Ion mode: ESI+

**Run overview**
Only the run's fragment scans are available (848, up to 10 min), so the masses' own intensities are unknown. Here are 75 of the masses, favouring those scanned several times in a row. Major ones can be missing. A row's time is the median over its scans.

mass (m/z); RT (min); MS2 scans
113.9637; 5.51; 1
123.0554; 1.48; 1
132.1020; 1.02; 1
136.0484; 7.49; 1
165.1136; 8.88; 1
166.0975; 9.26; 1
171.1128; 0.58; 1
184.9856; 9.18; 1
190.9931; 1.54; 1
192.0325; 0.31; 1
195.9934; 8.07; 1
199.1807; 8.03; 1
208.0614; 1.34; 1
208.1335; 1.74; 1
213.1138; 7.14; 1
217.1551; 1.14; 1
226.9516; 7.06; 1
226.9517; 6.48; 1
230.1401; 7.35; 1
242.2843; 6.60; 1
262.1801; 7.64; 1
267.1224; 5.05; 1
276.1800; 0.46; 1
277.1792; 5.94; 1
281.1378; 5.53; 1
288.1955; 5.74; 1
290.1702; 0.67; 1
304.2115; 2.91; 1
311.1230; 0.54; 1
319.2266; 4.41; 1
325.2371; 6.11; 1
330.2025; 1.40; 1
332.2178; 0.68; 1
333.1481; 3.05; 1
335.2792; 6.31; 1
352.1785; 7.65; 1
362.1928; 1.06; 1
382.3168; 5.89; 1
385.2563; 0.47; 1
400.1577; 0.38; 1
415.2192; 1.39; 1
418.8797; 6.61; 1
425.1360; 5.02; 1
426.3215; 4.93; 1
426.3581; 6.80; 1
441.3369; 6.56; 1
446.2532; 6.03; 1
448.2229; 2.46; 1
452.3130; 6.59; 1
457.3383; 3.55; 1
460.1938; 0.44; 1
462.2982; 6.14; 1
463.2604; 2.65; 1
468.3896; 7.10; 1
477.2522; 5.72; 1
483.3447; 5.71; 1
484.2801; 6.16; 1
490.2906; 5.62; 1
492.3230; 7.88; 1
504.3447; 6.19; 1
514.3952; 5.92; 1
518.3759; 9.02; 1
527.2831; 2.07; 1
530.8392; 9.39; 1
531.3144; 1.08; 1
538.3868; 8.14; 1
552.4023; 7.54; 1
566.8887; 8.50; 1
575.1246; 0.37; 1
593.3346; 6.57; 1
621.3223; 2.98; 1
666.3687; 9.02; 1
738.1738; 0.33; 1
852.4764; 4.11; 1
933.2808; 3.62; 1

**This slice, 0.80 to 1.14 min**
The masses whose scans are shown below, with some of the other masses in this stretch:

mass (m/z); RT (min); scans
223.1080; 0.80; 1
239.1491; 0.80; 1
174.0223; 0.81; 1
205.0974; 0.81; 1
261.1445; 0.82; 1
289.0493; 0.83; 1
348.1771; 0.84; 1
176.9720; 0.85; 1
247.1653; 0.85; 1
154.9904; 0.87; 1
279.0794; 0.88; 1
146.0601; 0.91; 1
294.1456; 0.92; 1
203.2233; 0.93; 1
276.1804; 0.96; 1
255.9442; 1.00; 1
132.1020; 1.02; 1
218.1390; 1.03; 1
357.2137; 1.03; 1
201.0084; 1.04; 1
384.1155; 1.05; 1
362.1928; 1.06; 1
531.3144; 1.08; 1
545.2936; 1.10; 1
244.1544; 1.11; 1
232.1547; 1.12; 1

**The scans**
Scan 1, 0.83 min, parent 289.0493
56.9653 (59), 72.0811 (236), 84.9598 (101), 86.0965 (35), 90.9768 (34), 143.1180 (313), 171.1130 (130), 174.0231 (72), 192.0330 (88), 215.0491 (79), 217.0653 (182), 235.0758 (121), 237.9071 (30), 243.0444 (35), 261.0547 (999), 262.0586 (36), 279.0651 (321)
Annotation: Precursor loses CO to 261.0547. Small ions: 72.0811 C4H10N+.

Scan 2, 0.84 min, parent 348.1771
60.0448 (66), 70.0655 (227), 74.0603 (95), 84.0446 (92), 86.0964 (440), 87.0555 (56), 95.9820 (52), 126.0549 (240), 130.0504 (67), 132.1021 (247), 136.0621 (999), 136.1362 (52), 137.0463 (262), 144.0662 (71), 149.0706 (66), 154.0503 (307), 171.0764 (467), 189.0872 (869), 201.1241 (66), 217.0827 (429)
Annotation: C14H26N3O7+; most likely C14H25N3O7 as [M+H]+. No structure assigned. (p = 0.95).
Peak assignments:
  60.0448 C2H6NO+
  70.0655 C4H8N+
  74.0603 C3H8NO+
  84.0446 C4H6NO+
  86.0964 C5H12N+
  87.0555 C3H7N2O+
  126.0549 C6H8NO2+
  130.0504 C5H8NO3+
  132.1021 C6H14NO2+
  137.0463 C7H7NO2+•
  144.0662 C6H10NO3+
  149.0706 C8H9N2O+
  154.0503 C7H8NO3+
  171.0764 C7H11N2O3+
  189.0872 C7H13N2O4+
  201.1241 C9H17N2O3+
  217.0827 C8H13N2O5+

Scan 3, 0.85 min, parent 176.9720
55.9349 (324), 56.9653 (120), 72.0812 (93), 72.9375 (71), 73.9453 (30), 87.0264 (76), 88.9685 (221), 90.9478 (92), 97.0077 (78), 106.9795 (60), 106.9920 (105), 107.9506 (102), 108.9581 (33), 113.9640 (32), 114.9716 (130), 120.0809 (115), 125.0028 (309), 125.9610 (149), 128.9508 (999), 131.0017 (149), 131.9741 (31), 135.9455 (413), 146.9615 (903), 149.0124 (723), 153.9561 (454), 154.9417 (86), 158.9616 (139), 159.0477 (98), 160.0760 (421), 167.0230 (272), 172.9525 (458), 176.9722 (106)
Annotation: Likely inorganic or metal-containing ion. (p = 0.80)

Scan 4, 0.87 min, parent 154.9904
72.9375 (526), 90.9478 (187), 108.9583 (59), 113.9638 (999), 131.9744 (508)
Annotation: Likely inorganic or metal-containing ion. (p = 0.80)

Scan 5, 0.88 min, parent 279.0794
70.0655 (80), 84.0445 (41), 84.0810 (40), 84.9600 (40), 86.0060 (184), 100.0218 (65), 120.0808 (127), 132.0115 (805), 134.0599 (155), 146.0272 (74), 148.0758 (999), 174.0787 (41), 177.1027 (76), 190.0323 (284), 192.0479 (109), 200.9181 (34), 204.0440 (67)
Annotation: Tentatively O=C(O)C1CSC(Cc2c[nH]c3ccc(O)cc23)N1 (C13H14N2O3S, [M+H]+). (p = 0.69). Likely class: Carboxylic acids and derivatives.
Possible structures for C13H14N2O3S [M+H]+ (probability):
  0.69 O=C(O)C1CSC(Cc2c[nH]c3ccc(O)cc23)N1
  0.31 none of these
Peak assignments:
  70.0655 C4H8N+
  84.0445 C4H6NO+
  84.0810 C5H10N+
  86.0060 C3H4NS+
  100.0218 C4H6NS+
  120.0808 C8H10N+
  132.0115 C4H6NO2S+
  134.0599 C8H8NO+
  146.0272 C5H8NO2S+
  148.0758 C9H10NO+
  177.1027 C10H13N2O+
  190.0323 C10H8NOS+
  192.0479 C10H10NOS+

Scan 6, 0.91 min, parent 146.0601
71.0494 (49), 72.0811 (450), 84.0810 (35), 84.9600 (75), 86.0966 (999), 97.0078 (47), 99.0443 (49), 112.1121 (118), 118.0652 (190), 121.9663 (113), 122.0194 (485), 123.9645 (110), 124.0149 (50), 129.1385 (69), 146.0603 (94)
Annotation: Ion formula C9H8NO+; adduct and structure open. Much of the strong signal is not assigned to this ion.

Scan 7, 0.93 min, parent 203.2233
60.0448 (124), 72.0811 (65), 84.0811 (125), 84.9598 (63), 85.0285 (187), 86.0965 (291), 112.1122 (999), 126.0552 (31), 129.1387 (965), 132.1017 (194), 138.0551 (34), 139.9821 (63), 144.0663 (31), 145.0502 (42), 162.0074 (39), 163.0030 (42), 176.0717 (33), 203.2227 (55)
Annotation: Tentatively Spermine, NCCCNCCCCNCCCN (C10H26N4, [M+H]+). Much of the strong signal is not assigned to this ion.

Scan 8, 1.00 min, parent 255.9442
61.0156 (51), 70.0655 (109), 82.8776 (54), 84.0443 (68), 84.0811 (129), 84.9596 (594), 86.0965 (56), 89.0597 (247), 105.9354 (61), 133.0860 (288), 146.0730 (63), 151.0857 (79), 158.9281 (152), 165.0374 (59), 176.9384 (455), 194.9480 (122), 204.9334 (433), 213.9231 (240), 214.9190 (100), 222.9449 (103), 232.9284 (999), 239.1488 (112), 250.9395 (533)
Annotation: Likely inorganic or metal-containing ion. (p = 0.80)

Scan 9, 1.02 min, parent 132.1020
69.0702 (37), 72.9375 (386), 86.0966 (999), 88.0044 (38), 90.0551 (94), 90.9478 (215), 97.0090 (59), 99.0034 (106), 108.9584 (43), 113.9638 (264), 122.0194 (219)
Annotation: C6H14NO2+; most likely C6H13NO2 as [M+H]+. No structure assigned. Much of the strong signal is not assigned to this ion.

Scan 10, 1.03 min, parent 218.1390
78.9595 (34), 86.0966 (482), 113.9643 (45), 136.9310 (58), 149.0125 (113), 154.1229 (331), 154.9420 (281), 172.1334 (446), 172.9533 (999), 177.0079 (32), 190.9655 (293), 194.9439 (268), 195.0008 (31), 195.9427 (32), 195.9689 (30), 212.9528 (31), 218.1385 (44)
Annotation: Ion formula C10H20NO4+; adduct and structure open. Much of the strong signal is not assigned to this ion.

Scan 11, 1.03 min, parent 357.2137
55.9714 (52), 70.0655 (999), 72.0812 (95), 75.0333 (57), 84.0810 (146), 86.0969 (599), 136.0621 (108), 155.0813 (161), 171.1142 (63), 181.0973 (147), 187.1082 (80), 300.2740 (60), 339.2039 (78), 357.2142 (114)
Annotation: C16H29N4O5+; most likely C16H28N4O5 as [M+H]+. No structure assigned. (p = 0.89).
Peak assignments:
  70.0655 C4H8N+
  72.0812 C4H10N+
  84.0810 C5H10N+
  86.0969 C5H12N+
  155.0813 C7H11N2O2+
  181.0973 C9H13N2O2+
  187.1082 C8H15N2O3+
  339.2039 C16H27N4O4+
  357.2142 precursor

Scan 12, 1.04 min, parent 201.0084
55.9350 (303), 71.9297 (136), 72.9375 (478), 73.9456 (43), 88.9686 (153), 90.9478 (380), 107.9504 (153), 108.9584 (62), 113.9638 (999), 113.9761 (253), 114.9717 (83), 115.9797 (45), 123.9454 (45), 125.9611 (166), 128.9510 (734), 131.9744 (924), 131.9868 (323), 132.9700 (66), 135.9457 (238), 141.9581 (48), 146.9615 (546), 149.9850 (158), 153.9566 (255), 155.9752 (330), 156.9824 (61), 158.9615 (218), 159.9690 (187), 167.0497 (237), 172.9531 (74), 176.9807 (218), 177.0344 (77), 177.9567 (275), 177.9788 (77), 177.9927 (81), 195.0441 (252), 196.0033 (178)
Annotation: Likely inorganic or metal-containing ion. (p = 0.80)

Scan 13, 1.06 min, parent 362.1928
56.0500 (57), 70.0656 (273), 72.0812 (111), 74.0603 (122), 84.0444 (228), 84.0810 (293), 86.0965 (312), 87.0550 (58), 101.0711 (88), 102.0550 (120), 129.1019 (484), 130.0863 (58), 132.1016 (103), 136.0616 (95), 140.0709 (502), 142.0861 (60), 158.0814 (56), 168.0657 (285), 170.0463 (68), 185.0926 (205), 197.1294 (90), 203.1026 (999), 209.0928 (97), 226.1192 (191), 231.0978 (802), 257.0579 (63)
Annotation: C15H28N3O7+; most likely C15H27N3O7 as [M+H]+. No structure assigned. (p = 0.96). Likely class: Polypeptides.
Possible structures for C15H27N3O7 [M+H]+ (probability):
  0.25 Thr-Glu-Leu, CC(C)CC(NC(=O)C(CCC(=O)O)NC(=O)C(N)C(C)O)C(=O)O
  0.09 Thr-Glu-Ile, CCC(C)C(NC(=O)C(CCC(=O)O)NC(=O)C(N)C(C)O)C(=O)O
  0.66 none of these
Peak assignments:
  56.0500 C3H6N+
  70.0656 C4H8N+
  72.0812 C4H10N+
  74.0603 C3H8NO+
  84.0444 C4H6NO+
  84.0810 C5H10N+
  86.0965 C5H12N+
  87.0550 C3H7N2O+
  101.0711 C4H9N2O+
  102.0550 C4H8NO2+
  129.1019 C6H13N2O+
  130.0863 C6H12NO2+
  132.1016 C6H14NO2+
  136.0616 C4H10NO4+
  140.0709 C7H10NO2+
  142.0861 C7H12NO2+
  158.0814 C7H12NO3+
  168.0657 C8H10NO3+
  185.0926 C8H13N2O3+
  197.1294 C10H17N2O2+
  203.1026 C8H15N2O4+
  226.1192 C10H16N3O3+
  231.0978 C9H15N2O5+

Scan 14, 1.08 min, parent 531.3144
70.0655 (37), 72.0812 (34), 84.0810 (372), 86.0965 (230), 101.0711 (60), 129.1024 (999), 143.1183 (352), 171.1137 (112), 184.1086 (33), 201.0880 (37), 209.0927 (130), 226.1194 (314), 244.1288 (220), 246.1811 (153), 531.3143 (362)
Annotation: Tentative composition C23H43N6O8+. (p = 0.82). Likely class: Carboxylic acids and derivatives.
Peak assignments:
  84.0810 C5H10N+
  86.0965 C5H12N+
  101.0711 C4H9N2O+
  129.1024 C6H13N2O+
  143.1183 C7H15N2O+
  171.1137 C8H15N2O2+
  209.0927 C10H13N2O3+
  226.1194 C10H16N3O3+
  244.1288 C10H18N3O4+
  246.1811 C11H24N3O3+
  531.3143 precursor

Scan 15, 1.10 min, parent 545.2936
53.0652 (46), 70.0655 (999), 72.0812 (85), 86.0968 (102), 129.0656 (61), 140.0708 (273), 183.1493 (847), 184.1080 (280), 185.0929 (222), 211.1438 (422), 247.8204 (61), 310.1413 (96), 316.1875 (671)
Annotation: Small ions: 140.0708 C7H10NO2+, 129.0656 C5H9N2O2+, 86.0968 C5H12N+, 72.0812 C4H10N+, 70.0655 C4H8N+. Often a marker: 70.0655 (proline immonium); isomers are possible. Formula candidates: C23H41N6O9+, score 0.11.

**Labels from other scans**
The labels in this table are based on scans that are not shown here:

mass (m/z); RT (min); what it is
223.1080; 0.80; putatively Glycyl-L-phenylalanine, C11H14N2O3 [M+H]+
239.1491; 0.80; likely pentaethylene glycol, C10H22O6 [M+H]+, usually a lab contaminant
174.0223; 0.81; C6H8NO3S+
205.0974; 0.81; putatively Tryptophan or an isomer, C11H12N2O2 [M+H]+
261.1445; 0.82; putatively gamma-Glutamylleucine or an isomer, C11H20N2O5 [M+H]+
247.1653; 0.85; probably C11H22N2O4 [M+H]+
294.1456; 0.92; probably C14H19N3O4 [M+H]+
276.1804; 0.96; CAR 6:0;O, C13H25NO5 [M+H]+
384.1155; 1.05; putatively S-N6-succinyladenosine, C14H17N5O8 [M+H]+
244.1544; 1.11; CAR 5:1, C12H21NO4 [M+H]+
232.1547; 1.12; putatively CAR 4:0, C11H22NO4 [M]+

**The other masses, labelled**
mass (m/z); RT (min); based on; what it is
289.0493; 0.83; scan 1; unassigned
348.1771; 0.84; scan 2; probably C14H25N3O7 [M+H]+
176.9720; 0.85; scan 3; probably an inorganic or metal-containing ion
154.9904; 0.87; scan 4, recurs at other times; probably an inorganic or metal-containing ion (perhaps background, or a peak's tail)
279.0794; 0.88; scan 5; tentatively O=C(O)C1CSC(Cc2c[nH]c3ccc(O)cc23)N1, C13H14N2O3S [M+H]+
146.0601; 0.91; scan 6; probably C9H8NO+ (the spectrum may be mixed)
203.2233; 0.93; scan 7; tentatively Spermine, C10H26N4 [M+H]+ (the spectrum may be mixed)
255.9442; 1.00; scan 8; probably an inorganic or metal-containing ion
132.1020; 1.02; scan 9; probably C6H13NO2 [M+H]+ (the spectrum may be mixed)
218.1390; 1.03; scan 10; probably C10H20NO4+ (the spectrum may be mixed)
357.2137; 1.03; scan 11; probably C16H28N4O5 [M+H]+
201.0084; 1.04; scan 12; probably an inorganic or metal-containing ion
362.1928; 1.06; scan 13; probably C15H27N3O7 [M+H]+
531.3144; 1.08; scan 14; tentatively C23H43N6O8+
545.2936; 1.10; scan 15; unassigned